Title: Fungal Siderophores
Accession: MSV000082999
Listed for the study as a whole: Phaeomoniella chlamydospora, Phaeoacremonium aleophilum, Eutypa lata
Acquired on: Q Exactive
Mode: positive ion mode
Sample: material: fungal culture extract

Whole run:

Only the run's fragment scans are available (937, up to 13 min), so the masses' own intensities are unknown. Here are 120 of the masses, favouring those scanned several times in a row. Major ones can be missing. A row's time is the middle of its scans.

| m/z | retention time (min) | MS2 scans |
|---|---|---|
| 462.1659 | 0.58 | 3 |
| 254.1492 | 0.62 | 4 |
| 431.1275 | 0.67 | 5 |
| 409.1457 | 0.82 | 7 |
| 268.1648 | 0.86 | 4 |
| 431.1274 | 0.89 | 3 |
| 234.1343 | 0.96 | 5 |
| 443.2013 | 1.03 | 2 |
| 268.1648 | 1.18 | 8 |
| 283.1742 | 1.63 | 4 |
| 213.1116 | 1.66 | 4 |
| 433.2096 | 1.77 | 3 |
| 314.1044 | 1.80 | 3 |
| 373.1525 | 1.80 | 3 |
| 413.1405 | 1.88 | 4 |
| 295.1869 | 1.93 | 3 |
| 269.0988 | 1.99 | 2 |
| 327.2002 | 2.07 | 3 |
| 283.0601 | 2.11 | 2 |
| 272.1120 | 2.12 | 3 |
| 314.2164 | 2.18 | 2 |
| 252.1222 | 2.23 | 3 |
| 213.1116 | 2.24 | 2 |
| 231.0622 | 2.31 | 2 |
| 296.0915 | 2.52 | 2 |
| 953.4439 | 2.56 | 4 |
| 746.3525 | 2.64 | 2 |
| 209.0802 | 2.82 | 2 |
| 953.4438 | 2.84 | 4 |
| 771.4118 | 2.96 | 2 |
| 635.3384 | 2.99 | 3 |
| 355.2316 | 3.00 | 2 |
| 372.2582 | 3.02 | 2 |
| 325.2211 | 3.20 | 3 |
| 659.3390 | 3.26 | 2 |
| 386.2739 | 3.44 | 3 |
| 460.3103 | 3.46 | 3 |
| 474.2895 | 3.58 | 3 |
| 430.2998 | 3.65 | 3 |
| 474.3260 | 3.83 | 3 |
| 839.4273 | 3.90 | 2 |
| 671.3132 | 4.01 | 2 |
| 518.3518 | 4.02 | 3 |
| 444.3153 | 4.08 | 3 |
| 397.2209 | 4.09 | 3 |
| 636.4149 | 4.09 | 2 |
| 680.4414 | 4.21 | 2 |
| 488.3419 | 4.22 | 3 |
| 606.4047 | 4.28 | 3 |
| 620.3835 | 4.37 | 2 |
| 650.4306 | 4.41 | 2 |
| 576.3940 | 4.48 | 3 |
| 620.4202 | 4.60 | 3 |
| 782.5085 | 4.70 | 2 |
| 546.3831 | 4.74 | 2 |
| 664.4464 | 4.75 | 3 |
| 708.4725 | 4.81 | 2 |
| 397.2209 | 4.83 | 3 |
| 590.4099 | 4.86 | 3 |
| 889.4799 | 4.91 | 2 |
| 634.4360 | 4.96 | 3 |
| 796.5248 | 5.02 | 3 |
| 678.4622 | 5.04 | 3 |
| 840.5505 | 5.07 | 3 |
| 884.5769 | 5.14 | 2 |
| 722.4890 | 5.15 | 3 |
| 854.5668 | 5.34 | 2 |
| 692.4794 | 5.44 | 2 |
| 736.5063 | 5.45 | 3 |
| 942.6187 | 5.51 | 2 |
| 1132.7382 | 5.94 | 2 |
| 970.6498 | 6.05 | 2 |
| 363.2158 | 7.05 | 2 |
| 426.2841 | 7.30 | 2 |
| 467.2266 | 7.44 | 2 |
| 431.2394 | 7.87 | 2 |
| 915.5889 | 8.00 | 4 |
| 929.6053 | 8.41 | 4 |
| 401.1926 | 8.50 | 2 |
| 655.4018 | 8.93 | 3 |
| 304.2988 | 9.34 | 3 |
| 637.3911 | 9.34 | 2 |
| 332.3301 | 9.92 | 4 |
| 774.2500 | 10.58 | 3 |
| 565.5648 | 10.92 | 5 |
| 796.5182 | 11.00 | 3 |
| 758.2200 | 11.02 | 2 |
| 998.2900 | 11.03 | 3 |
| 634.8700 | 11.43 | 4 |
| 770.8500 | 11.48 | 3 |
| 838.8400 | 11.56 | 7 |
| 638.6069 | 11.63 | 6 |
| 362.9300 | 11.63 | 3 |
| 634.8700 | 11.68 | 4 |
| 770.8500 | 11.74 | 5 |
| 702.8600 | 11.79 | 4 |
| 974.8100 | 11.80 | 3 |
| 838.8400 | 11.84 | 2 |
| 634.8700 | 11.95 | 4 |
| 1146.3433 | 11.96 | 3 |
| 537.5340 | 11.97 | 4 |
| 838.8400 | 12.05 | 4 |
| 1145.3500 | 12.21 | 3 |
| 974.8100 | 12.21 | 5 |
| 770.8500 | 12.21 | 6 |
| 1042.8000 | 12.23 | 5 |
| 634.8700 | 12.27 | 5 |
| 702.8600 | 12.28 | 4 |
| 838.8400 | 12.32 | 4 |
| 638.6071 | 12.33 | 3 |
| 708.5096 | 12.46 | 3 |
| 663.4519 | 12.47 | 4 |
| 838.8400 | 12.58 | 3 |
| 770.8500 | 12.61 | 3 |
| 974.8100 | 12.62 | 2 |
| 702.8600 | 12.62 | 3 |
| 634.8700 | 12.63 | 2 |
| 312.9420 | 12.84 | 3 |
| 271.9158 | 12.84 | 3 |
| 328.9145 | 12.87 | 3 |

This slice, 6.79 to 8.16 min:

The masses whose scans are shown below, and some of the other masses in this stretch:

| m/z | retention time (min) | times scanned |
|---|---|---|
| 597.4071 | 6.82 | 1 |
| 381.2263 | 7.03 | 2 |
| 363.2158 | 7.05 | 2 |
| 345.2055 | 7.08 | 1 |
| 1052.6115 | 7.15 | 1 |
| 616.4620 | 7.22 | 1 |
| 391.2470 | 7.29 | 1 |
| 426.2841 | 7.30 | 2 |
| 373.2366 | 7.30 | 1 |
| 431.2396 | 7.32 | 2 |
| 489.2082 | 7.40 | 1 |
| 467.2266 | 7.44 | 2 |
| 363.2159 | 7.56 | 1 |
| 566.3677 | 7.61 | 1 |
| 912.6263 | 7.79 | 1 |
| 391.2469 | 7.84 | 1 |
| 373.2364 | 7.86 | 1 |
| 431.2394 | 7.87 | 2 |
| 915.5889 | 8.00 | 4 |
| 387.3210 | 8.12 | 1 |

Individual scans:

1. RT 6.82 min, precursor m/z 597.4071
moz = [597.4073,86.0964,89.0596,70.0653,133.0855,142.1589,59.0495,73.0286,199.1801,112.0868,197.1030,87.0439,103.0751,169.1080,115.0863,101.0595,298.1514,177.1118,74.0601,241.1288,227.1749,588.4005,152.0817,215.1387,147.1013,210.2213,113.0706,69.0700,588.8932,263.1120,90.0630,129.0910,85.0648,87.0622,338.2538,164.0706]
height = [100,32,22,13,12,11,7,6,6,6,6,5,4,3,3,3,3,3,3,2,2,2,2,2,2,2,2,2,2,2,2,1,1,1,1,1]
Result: By mass alone: 169.1080 C7H13N4O+, 152.0817 C7H10N3O+, 147.1013 C7H15O3+, 142.1589 C9H20N+, 133.0855 C6H13O3+, 115.0863 C5H11N2O+, 113.0706 C5H9N2O+, 112.0868 C5H10N3+, 103.0751 C5H11O2+, 101.0595 C5H9O2+, 89.0596 C4H9O2+, 87.0439 C4H7O2+, 86.0964 C5H12N+, 74.0601 C3H8NO+, 73.0286 C3H5O2+, 70.0653 C4H8N+, 69.0700 C5H9+, 59.0495 C3H7O+. Possible markers: 133.0855 (polyethylene glycol unit), 89.0596 (polyethylene glycol unit), 86.0964 (leucine or isoleucine immonium).

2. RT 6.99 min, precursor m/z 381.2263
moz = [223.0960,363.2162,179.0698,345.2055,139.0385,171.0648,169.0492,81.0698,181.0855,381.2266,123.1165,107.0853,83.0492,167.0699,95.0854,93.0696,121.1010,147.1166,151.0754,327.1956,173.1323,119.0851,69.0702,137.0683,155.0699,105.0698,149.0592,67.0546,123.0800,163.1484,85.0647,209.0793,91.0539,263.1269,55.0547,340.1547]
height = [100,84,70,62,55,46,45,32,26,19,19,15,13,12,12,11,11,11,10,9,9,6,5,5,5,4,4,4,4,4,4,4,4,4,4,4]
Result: Ion formula C21H33O6+; adduct and structure open. Estimated probability 0.97.
Peaks: m/z 381.2266 C21H33O6+ (precursor); m/z 363.2162 C21H31O5+ (H2O lost); m/z 345.2055 C21H29O4+ (2 H2O lost); m/z 327.1956 C21H27O3+ (3 H2O lost); m/z 223.0960 C12H15O4+ (C9H18O2 lost); m/z 181.0855 C10H13O3+; m/z 179.0698 C10H11O3+; m/z 173.1323 C13H17+; m/z 171.0648 C8H11O4+; m/z 169.0492 C8H9O4+; m/z 167.0699 C9H11O3+; m/z 155.0699 C8H11O3+; m/z 151.0754 C9H11O2+; m/z 149.0592 C9H9O2+; m/z 147.1166 C11H15+; m/z 139.0385 C7H7O3+; m/z 123.1165 C9H15+; m/z 121.1010 C9H13+; m/z 119.0851 C9H11+; m/z 107.0853 C8H11+; m/z 105.0698 C8H9+; m/z 95.0854 C7H11+; m/z 93.0696 C7H9+; m/z 83.0492 C5H7O+; m/z 81.0698 C6H9+; m/z 69.0702 C5H9+

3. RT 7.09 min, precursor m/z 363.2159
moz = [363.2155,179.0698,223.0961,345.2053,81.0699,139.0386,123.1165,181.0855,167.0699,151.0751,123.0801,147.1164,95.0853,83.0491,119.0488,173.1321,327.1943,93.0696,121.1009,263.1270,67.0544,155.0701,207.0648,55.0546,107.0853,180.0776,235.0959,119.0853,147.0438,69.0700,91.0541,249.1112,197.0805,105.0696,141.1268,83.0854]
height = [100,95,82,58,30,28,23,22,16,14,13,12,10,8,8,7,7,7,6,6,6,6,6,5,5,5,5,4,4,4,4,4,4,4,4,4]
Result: Ion formula C21H31O5+; adduct and structure open. Estimated probability 0.99.
Peaks: m/z 363.2155 C21H31O5+ (precursor); m/z 345.2053 C21H29O4+ (H2O lost); m/z 327.1943 C21H27O3+ (2 H2O lost); m/z 263.1270 C15H19O4+ (C6H12O lost); m/z 249.1112 C14H17O4+ (C7H14O lost); m/z 235.0959 C13H15O4+ (C8H16O lost); m/z 223.0961 C12H15O4+ (C9H16O lost); m/z 207.0648 C11H11O4+ (C10H20O lost); m/z 197.0805 C10H13O4+ (C11H18O lost); m/z 181.0855 C10H13O3+ (C11H18O2 lost); m/z 179.0698 C10H11O3+ (C11H20O2 lost); m/z 173.1321 C13H17+ (C8H14O5 lost); m/z 167.0699 C9H11O3+ (C12H20O2 lost); m/z 155.0701 C8H11O3+; m/z 151.0751 C9H11O2+; m/z 147.1164 C11H15+; m/z 147.0438 C9H7O2+; m/z 139.0386 C7H7O3+; m/z 123.1165 C9H15+; m/z 123.0801 C8H11O+; m/z 121.1009 C9H13+; m/z 119.0853 C9H11+; m/z 119.0488 C8H7O+; m/z 107.0853 C8H11+; m/z 105.0696 C8H9+; m/z 95.0853 C7H11+; m/z 93.0696 C7H9+; m/z 91.0541 C7H7+; m/z 83.0491 C5H7O+; m/z 81.0699 C6H9+; m/z 69.0700 C5H9+; m/z 67.0544 C5H7+; m/z 55.0546 C4H7+

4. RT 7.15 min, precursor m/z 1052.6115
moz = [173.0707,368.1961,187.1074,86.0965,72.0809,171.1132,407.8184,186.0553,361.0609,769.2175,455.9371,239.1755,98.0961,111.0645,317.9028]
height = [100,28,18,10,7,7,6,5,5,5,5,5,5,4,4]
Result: By mass alone: 86.0965 C5H12N+, 72.0809 C4H10N+.

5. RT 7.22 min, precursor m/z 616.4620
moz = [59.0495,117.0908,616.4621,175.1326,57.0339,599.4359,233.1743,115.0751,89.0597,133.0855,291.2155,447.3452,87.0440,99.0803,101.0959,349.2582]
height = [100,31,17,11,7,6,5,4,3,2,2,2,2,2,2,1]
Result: [M+NH4]+ of C30H62O11, probably PPG (10), CC(O)COC(C)COC(C)COC(C)COC(C)COC(C)COC(C)COC(C)COC(C)COC(C)CO. Estimated probability 0.81. Class: Organooxygen compounds.
Peaks: m/z 616.4621 C30H66NO11+ (precursor); m/z 599.4359 C30H63O11+ (NH3 lost); m/z 233.1743 C12H25O4+; m/z 175.1326 C9H19O3+; m/z 117.0908 C6H13O2+; m/z 115.0751 C6H11O2+; m/z 59.0495 C3H7O+; m/z 57.0339 C3H5O+
Structure candidates for C30H62O11 [M+NH4]+, most likely first: PPG (10), CC(O)COC(C)COC(C)COC(C)COC(C)COC(C)COC(C)COC(C)COC(C)COC(C)CO 0.81; CC(O)COC(C)COC(C)COC(C)COC(C)COCC(C)OCC(C)OCC(C)OCC(C)OCC(C)O 0.06; not listed 0.13

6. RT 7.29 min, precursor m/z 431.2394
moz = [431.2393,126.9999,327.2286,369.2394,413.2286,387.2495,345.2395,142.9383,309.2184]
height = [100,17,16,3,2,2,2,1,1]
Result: Ion C23H36NaO6+, likely [M+Na]+ of C23H36O6; structure open. Estimated probability 0.96.
Peaks: m/z 431.2393 C23H36NaO6+ (precursor); m/z 413.2286 C23H34NaO5+ (H2O lost); m/z 387.2495 C22H36NaO4+ (CO2 lost); m/z 369.2394 C22H34NaO3+ (CH2O3 lost); m/z 345.2395 C20H34NaO3+ (C3H2O3 lost); m/z 327.2286 C20H32NaO2+ (C3H4O4 lost); m/z 309.2184 C20H30NaO+ (C3H6O5 lost); m/z 126.9999 C3H4NaO4+
Structure candidates for C23H36O6 [M+Na]+, most likely first: CC1CCC2(C)C(COC(=O)CC(=O)O)=CCCC2C1(C)CCC1COC(O)C1 0.10; CC(=CCOC(=O)CC(=O)O)CCC1C(C)=CCC2C(C)(C)C(O)C(O)CC12C (in silico) 0.03; not listed 0.87

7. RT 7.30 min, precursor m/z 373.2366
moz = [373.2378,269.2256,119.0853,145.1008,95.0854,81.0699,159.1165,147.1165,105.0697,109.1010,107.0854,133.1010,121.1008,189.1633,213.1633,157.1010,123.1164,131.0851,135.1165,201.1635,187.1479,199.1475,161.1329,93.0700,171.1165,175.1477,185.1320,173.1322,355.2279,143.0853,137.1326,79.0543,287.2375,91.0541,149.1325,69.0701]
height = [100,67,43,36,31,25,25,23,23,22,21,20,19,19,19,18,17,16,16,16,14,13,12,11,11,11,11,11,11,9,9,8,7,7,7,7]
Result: Ion formula C23H33O4+; adduct and structure open. Estimated probability 0.99.
Peaks: m/z 373.2378 C23H33O4+ (precursor); m/z 269.2256 C20H29+ (C3H4O4 lost); m/z 213.1633 C16H21+ (C7H12O4 lost); m/z 201.1635 C15H21+ (C8H12O4 lost); m/z 199.1475 C15H19+ (C8H14O4 lost); m/z 189.1633 C14H21+ (C9H12O4 lost); m/z 187.1479 C14H19+ (C9H14O4 lost); m/z 185.1320 C14H17+ (C9H16O4 lost); m/z 175.1477 C13H19+ (C10H14O4 lost); m/z 173.1322 C13H17+; m/z 171.1165 C13H15+; m/z 161.1329 C12H17+; m/z 159.1165 C12H15+; m/z 157.1010 C12H13+; m/z 149.1325 C11H17+; m/z 147.1165 C11H15+; m/z 145.1008 C11H13+; m/z 143.0853 C11H11+; m/z 137.1326 C10H17+; m/z 135.1165 C10H15+; m/z 133.1010 C10H13+; m/z 131.0851 C10H11+; m/z 123.1164 C9H15+; m/z 121.1008 C9H13+; m/z 119.0853 C9H11+; m/z 109.1010 C8H13+; m/z 107.0854 C8H11+; m/z 105.0697 C8H9+; m/z 95.0854 C7H11+; m/z 93.0700 C7H9+; m/z 91.0541 C7H7+; m/z 81.0699 C6H9+; m/z 79.0543 C6H7+; m/z 69.0701 C5H9+

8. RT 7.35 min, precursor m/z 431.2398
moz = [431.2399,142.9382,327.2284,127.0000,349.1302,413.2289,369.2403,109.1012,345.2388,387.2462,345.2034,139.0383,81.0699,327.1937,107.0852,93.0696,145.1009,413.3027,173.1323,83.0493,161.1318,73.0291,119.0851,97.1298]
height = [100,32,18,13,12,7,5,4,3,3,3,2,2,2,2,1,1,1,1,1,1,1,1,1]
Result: Ion formula probably C23H36NaO6+. Estimated probability 0.58.
Peaks: m/z 431.2399 C23H36NaO6+ (precursor); m/z 413.2289 C23H34NaO5+ (H2O lost); m/z 369.2403 C22H34NaO3+ (CH2O3 lost); m/z 345.2388 C20H34NaO3+ (C3H2O3 lost); m/z 345.2034 C19H30NaO4+ (C4H6O2 lost); m/z 327.2284 C20H32NaO2+ (C3H4O4 lost); m/z 327.1937 C21H27O3+; m/z 145.1009 C11H13+; m/z 139.0383 C7H7O3+; m/z 127.0000 C3H4NaO4+; m/z 109.1012 C8H13+; m/z 107.0852 C8H11+; m/z 93.0696 C7H9+; m/z 81.0699 C6H9+

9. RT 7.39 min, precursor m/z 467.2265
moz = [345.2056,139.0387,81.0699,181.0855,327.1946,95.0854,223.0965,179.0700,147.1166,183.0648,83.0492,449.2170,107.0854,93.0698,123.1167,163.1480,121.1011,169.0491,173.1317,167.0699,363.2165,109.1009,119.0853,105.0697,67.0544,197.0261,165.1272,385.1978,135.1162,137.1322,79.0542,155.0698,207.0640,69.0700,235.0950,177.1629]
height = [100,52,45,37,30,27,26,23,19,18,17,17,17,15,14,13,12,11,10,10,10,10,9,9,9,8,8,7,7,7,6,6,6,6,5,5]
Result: Ion formula probably C24H35O9+. Estimated probability 0.90.
Peaks: m/z 449.2170 C24H33O8+ (H2O lost); m/z 363.2165 C21H31O5+ (C3H4O4 lost); m/z 345.2056 C21H29O4+ (C3H6O5 lost); m/z 327.1946 C21H27O3+ (C3H8O6 lost); m/z 235.0950 C13H15O4+; m/z 223.0965 C12H15O4+; m/z 207.0640 C11H11O4+; m/z 183.0648 C9H11O4+; m/z 181.0855 C10H13O3+; m/z 179.0700 C10H11O3+; m/z 177.1629 C13H21+; m/z 173.1317 C13H17+; m/z 169.0491 C8H9O4+; m/z 167.0699 C9H11O3+; m/z 165.1272 C11H17O+; m/z 163.1480 C12H19+; m/z 155.0698 C8H11O3+; m/z 147.1166 C11H15+; m/z 139.0387 C7H7O3+; m/z 137.1322 C10H17+; m/z 135.1162 C10H15+; m/z 123.1167 C9H15+; m/z 121.1011 C9H13+; m/z 119.0853 C9H11+; m/z 109.1009 C8H13+; m/z 107.0854 C8H11+; m/z 105.0697 C8H9+; m/z 95.0854 C7H11+; m/z 93.0698 C7H9+; m/z 83.0492 C5H7O+; m/z 81.0699 C6H9+; m/z 79.0542 C6H7+; m/z 69.0700 C5H9+; m/z 67.0544 C5H7+

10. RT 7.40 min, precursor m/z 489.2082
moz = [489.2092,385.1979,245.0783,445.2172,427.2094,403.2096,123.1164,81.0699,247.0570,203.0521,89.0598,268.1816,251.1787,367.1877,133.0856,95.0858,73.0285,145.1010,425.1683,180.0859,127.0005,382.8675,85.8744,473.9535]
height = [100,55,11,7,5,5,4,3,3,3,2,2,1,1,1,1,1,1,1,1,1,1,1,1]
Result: Ion C24H34NaO9+, likely [M+Na]+ of C24H34O9; structure open. Estimated probability 0.98.
Peaks: m/z 489.2092 C24H34NaO9+ (precursor); m/z 427.2094 C23H32NaO6+ (CH2O3 lost); m/z 403.2096 C23H31O6+ (CH3NaO3 lost); m/z 385.1979 C21H30NaO5+ (C3H4O4 lost); m/z 247.0570 C11H12NaO5+; m/z 245.0783 C12H14NaO4+; m/z 203.0521 C6H12NaO6+; m/z 123.1164 C9H15+; m/z 89.0598 C4H9O2+; m/z 81.0699 C6H9+

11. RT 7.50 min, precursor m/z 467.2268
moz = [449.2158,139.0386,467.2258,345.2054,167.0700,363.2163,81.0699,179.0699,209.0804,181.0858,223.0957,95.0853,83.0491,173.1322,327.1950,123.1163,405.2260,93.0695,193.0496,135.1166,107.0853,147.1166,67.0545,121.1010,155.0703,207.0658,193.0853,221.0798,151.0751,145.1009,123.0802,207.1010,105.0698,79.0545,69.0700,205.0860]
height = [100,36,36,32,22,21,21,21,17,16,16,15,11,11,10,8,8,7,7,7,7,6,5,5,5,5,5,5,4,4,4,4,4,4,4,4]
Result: Appears at about the same time as scan 10, and the two masses fit one molecule, C24H34O9, as [M+Na]+ there and [M+H]+ here. The ion is then C24H35O9+.
Peaks: m/z 467.2258 C24H35O9+ (precursor); m/z 449.2158 C24H33O8+ (H2O lost); m/z 405.2260 C23H33O6+ (CH2O3 lost); m/z 363.2163 C21H31O5+ (C3H4O4 lost); m/z 345.2054 C21H29O4+ (C3H6O5 lost); m/z 327.1950 C21H27O3+ (C3H8O6 lost); m/z 223.0957 C12H15O4+; m/z 221.0798 C12H13O4+; m/z 209.0804 C11H13O4+; m/z 193.0853 C11H13O3+; m/z 193.0496 C10H9O4+; m/z 181.0858 C10H13O3+; m/z 179.0699 C10H11O3+; m/z 173.1322 C13H17+; m/z 167.0700 C9H11O3+; m/z 155.0703 C8H11O3+; m/z 151.0751 C9H11O2+; m/z 147.1166 C11H15+; m/z 145.1009 C11H13+; m/z 139.0386 C7H7O3+; m/z 135.1166 C10H15+; m/z 123.1163 C9H15+; m/z 123.0802 C8H11O+; m/z 121.1010 C9H13+; m/z 107.0853 C8H11+; m/z 95.0853 C7H11+; m/z 93.0695 C7H9+; m/z 83.0491 C5H7O+; m/z 81.0699 C6H9+; m/z 67.0545 C5H7+

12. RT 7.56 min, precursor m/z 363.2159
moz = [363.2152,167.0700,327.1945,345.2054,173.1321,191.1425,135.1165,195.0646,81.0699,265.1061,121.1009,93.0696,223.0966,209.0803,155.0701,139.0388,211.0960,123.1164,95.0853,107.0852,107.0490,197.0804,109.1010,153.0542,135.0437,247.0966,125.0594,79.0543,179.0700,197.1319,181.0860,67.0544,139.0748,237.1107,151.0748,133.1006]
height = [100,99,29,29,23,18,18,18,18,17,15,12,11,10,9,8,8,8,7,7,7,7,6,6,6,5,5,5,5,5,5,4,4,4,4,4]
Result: Ion formula C21H31O5+; adduct and structure open. Estimated probability 0.99.
Peaks: m/z 363.2152 C21H31O5+ (precursor); m/z 345.2054 C21H29O4+ (H2O lost); m/z 327.1945 C21H27O3+ (2 H2O lost); m/z 265.1061 C14H17O5+ (C7H14 lost); m/z 247.0966 C14H15O4+ (C7H16O lost); m/z 237.1107 C13H17O4+ (C8H14O lost); m/z 223.0966 C12H15O4+ (C9H16O lost); m/z 211.0960 C11H15O4+ (C10H16O lost); m/z 209.0803 C11H13O4+ (C10H18O lost); m/z 197.1319 C15H17+ (C6H14O5 lost); m/z 197.0804 C10H13O4+ (C11H18O lost); m/z 195.0646 C10H11O4+ (C11H20O lost); m/z 191.1425 C13H19O+ (C8H12O4 lost); m/z 181.0860 C10H13O3+ (C11H18O2 lost); m/z 179.0700 C10H11O3+ (C11H20O2 lost); m/z 173.1321 C13H17+ (C8H14O5 lost); m/z 167.0700 C9H11O3+ (C12H20O2 lost); m/z 155.0701 C8H11O3+; m/z 153.0542 C8H9O3+; m/z 139.0748 C8H11O2+; m/z 139.0388 C7H7O3+; m/z 135.1165 C10H15+; m/z 135.0437 C8H7O2+; m/z 125.0594 C7H9O2+; m/z 123.1164 C9H15+; m/z 121.1009 C9H13+; m/z 109.1010 C8H13+; m/z 107.0852 C8H11+; m/z 107.0490 C7H7O+; m/z 95.0853 C7H11+; m/z 93.0696 C7H9+; m/z 81.0699 C6H9+; m/z 79.0543 C6H7+; m/z 67.0544 C5H7+

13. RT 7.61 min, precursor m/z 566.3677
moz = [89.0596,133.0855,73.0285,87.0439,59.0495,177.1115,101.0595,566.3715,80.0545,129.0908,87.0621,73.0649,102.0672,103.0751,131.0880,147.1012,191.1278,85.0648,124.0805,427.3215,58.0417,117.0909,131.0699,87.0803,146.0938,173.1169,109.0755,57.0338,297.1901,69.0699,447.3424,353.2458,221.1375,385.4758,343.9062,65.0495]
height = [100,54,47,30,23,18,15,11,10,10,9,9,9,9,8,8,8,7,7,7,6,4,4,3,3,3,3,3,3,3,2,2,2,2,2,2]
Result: Formula candidates: C31H52NO8+, score 0.78. Assuming C31H52NO8+: fragment formulas: 191.1278 C9H19O4+, 147.1012 C7H15O3+, 129.0908 C7H13O2+, 103.0751 C5H11O2+, 101.0595 C5H9O2+, 87.0439 C4H7O2+, 85.0648 C5H9O+, 73.0649 C4H9O+, 73.0285 C3H5O2+, 59.0495 C3H7O+.

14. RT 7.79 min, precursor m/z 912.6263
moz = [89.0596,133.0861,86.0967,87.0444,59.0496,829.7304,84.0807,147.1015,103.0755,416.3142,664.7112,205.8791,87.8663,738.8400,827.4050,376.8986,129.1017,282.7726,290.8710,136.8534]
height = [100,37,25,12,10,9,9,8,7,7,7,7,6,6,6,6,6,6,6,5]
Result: By mass alone: 147.1015 C7H15O3+, 133.0861 C6H13O3+, 129.1017 C6H13N2O+, 103.0755 C5H11O2+, 89.0596 C4H9O2+, 86.0967 C5H12N+, 84.0807 C5H10N+. Possible markers: 133.0861 (polyethylene glycol unit), 89.0596 (polyethylene glycol unit), 86.0967 (leucine or isoleucine immonium).

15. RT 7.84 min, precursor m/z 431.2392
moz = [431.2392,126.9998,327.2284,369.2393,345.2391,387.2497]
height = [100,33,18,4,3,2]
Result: Ion C23H36NaO6+, likely [M+Na]+ of C23H36O6; structure open. Estimated probability 0.96.
Peaks: m/z 431.2392 C23H36NaO6+ (precursor); m/z 387.2497 C22H36NaO4+ (CO2 lost); m/z 369.2393 C22H34NaO3+ (CH2O3 lost); m/z 345.2391 C20H34NaO3+ (C3H2O3 lost); m/z 327.2284 C20H32NaO2+ (C3H4O4 lost); m/z 126.9998 C3H4NaO4+
Structure candidates for C23H36O6 [M+Na]+, most likely first: CC1CCC2(C)C(COC(=O)CC(=O)O)=CCCC2C1(C)CCC1COC(O)C1 0.10; CC(=CCOC(=O)CC(=O)O)CCC1C(C)=CCC2C(C)(C)C(O)C(O)CC12C (in silico) 0.03; not listed 0.87

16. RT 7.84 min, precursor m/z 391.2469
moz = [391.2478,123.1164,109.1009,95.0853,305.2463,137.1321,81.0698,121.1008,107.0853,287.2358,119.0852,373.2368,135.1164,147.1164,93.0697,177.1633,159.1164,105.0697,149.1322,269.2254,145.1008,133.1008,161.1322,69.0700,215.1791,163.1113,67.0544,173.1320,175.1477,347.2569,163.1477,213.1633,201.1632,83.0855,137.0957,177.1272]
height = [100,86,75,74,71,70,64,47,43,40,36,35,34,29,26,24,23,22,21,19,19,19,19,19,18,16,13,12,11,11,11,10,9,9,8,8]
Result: Ion formula probably C23H35O5+. This scan alone may not settle the call. Estimated probability 0.81.
Peaks: m/z 391.2478 C23H35O5+ (precursor); m/z 373.2368 C23H33O4+ (H2O lost); m/z 347.2569 C22H35O3+ (CO2 lost); m/z 305.2463 C20H33O2+ (C3H2O3 lost); m/z 287.2358 C20H31O+ (C3H4O4 lost); m/z 269.2254 C20H29+ (C3H6O5 lost); m/z 215.1791 C16H23+ (C7H12O5 lost); m/z 213.1633 C16H21+ (C7H14O5 lost); m/z 201.1632 C15H21+ (C8H14O5 lost); m/z 177.1633 C13H21+; m/z 177.1272 C12H17O+; m/z 175.1477 C13H19+; m/z 173.1320 C13H17+; m/z 163.1477 C12H19+; m/z 163.1113 C11H15O+; m/z 161.1322 C12H17+; m/z 159.1164 C12H15+; m/z 149.1322 C11H17+; m/z 147.1164 C11H15+; m/z 145.1008 C11H13+; m/z 137.1321 C10H17+; m/z 137.0957 C9H13O+; m/z 135.1164 C10H15+; m/z 133.1008 C10H13+; m/z 123.1164 C9H15+; m/z 121.1008 C9H13+; m/z 119.0852 C9H11+; m/z 109.1009 C8H13+; m/z 107.0853 C8H11+; m/z 105.0697 C8H9+; m/z 95.0853 C7H11+; m/z 93.0697 C7H9+; m/z 83.0855 C6H11+; m/z 81.0698 C6H9+; m/z 69.0700 C5H9+; m/z 67.0544 C5H7+

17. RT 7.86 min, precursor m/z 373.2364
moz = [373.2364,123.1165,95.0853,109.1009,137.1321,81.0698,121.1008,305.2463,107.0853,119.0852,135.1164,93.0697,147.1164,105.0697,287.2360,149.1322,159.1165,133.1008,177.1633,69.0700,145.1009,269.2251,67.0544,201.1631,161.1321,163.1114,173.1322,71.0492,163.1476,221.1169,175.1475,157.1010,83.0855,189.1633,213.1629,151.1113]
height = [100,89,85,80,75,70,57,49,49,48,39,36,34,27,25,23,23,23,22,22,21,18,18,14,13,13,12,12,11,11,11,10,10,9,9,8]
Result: Ion formula C23H33O4+; adduct and structure open. Estimated probability 0.91.
Peaks: m/z 373.2364 C23H33O4+ (precursor); m/z 287.2360 C20H31O+ (C3H2O3 lost); m/z 269.2251 C20H29+ (C3H4O4 lost); m/z 221.1169 C13H17O3+ (C10H16O lost); m/z 213.1629 C16H21+ (C7H12O4 lost); m/z 201.1631 C15H21+ (C8H12O4 lost); m/z 189.1633 C14H21+ (C9H12O4 lost); m/z 177.1633 C13H21+ (C10H12O4 lost); m/z 175.1475 C13H19+ (C10H14O4 lost); m/z 173.1322 C13H17+; m/z 163.1476 C12H19+; m/z 163.1114 C11H15O+; m/z 161.1321 C12H17+; m/z 159.1165 C12H15+; m/z 157.1010 C12H13+; m/z 151.1113 C10H15O+; m/z 149.1322 C11H17+; m/z 147.1164 C11H15+; m/z 145.1009 C11H13+; m/z 137.1321 C10H17+; m/z 135.1164 C10H15+; m/z 133.1008 C10H13+; m/z 123.1165 C9H15+; m/z 121.1008 C9H13+; m/z 119.0852 C9H11+; m/z 109.1009 C8H13+; m/z 107.0853 C8H11+; m/z 105.0697 C8H9+; m/z 95.0853 C7H11+; m/z 93.0697 C7H9+; m/z 83.0855 C6H11+; m/z 81.0698 C6H9+; m/z 71.0492 C4H7O+; m/z 69.0700 C5H9+; m/z 67.0544 C5H7+

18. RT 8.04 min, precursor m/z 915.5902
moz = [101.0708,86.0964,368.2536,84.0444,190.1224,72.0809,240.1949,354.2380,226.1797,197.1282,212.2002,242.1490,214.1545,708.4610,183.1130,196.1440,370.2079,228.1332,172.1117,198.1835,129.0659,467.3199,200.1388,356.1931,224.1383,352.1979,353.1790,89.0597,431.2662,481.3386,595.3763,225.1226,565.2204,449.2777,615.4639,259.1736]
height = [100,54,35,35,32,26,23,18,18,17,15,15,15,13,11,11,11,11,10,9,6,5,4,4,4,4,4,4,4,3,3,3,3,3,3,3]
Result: By mass alone: 172.1117 C12H14N+, 129.0659 C5H9N2O2+, 101.0708 C4H9N2O+, 86.0964 C5H12N+, 84.0444 C4H6NO+, 72.0809 C4H10N+. Possible markers: 86.0964 (leucine or isoleucine immonium), 84.0444 (glutamate or glutamine fragment).

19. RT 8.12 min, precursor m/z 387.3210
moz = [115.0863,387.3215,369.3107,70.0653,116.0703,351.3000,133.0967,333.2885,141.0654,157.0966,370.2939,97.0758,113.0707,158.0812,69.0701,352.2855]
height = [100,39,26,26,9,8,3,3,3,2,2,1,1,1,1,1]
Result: Tentatively 3-hydroxyhexadecanoyl ornithine, CCCCCCCCCCCCCC(O)CC(=O)NC(CCCN)C(=O)O or a related isomer (C21H42N2O4, [M+H]+). Estimated probability 0.56. Class: Carboxylic acids and derivatives.
Peaks: m/z 387.3215 C21H43N2O4+ (precursor); m/z 369.3107 C21H41N2O3+ (H2O lost); m/z 351.3000 C21H39N2O2+ (2 H2O lost); m/z 116.0703 C5H10NO2+; m/z 115.0863 C5H11N2O+; m/z 70.0653 C4H8N+

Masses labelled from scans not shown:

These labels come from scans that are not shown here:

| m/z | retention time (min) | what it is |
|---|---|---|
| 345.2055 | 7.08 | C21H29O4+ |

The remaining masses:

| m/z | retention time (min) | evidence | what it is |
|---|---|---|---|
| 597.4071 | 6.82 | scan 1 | unknown |
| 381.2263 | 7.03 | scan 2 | C21H33O6+ |
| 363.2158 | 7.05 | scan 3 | C21H31O5+ |
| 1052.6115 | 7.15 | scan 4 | unknown |
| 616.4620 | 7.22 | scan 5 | likely PPG (10), C30H62O11 [M+NH4]+, usually a lab contaminant |
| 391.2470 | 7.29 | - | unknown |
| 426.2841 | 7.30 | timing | probably [M+NH4]+ of the molecule that gives 431.2396 (C23H36O6) |
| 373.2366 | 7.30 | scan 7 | C23H33O4+ |
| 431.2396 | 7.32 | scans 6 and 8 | probably C23H36O6 [M+Na]+ |
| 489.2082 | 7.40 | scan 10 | probably C24H34O9 [M+Na]+ |
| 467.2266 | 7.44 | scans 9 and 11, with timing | probably [M+H]+ of the molecule that gives 489.2082 (C24H34O9) |
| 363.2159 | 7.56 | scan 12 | C21H31O5+ |
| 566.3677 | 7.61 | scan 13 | unknown |
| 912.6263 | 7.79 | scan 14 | unknown |
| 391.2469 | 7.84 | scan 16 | tentatively C23H35O5+ |
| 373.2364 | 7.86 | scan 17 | C23H33O4+ |
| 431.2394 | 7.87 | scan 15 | probably C23H36O6 [M+Na]+ |
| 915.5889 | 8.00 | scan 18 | unknown |
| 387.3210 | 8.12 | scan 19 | tentatively 3-hydroxyhexadecanoyl ornithine or an isomer, C21H42N2O4 [M+H]+ |

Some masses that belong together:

- At 7.32 min, 2 masses probably come from one molecule, C23H36O6: 431.2396 [M+Na]+ and 426.2841 [M+NH4]+.
- At 7.40 min, 2 masses probably come from one molecule, C24H34O9: 489.2082 [M+Na]+ and 467.2266 [M+H]+.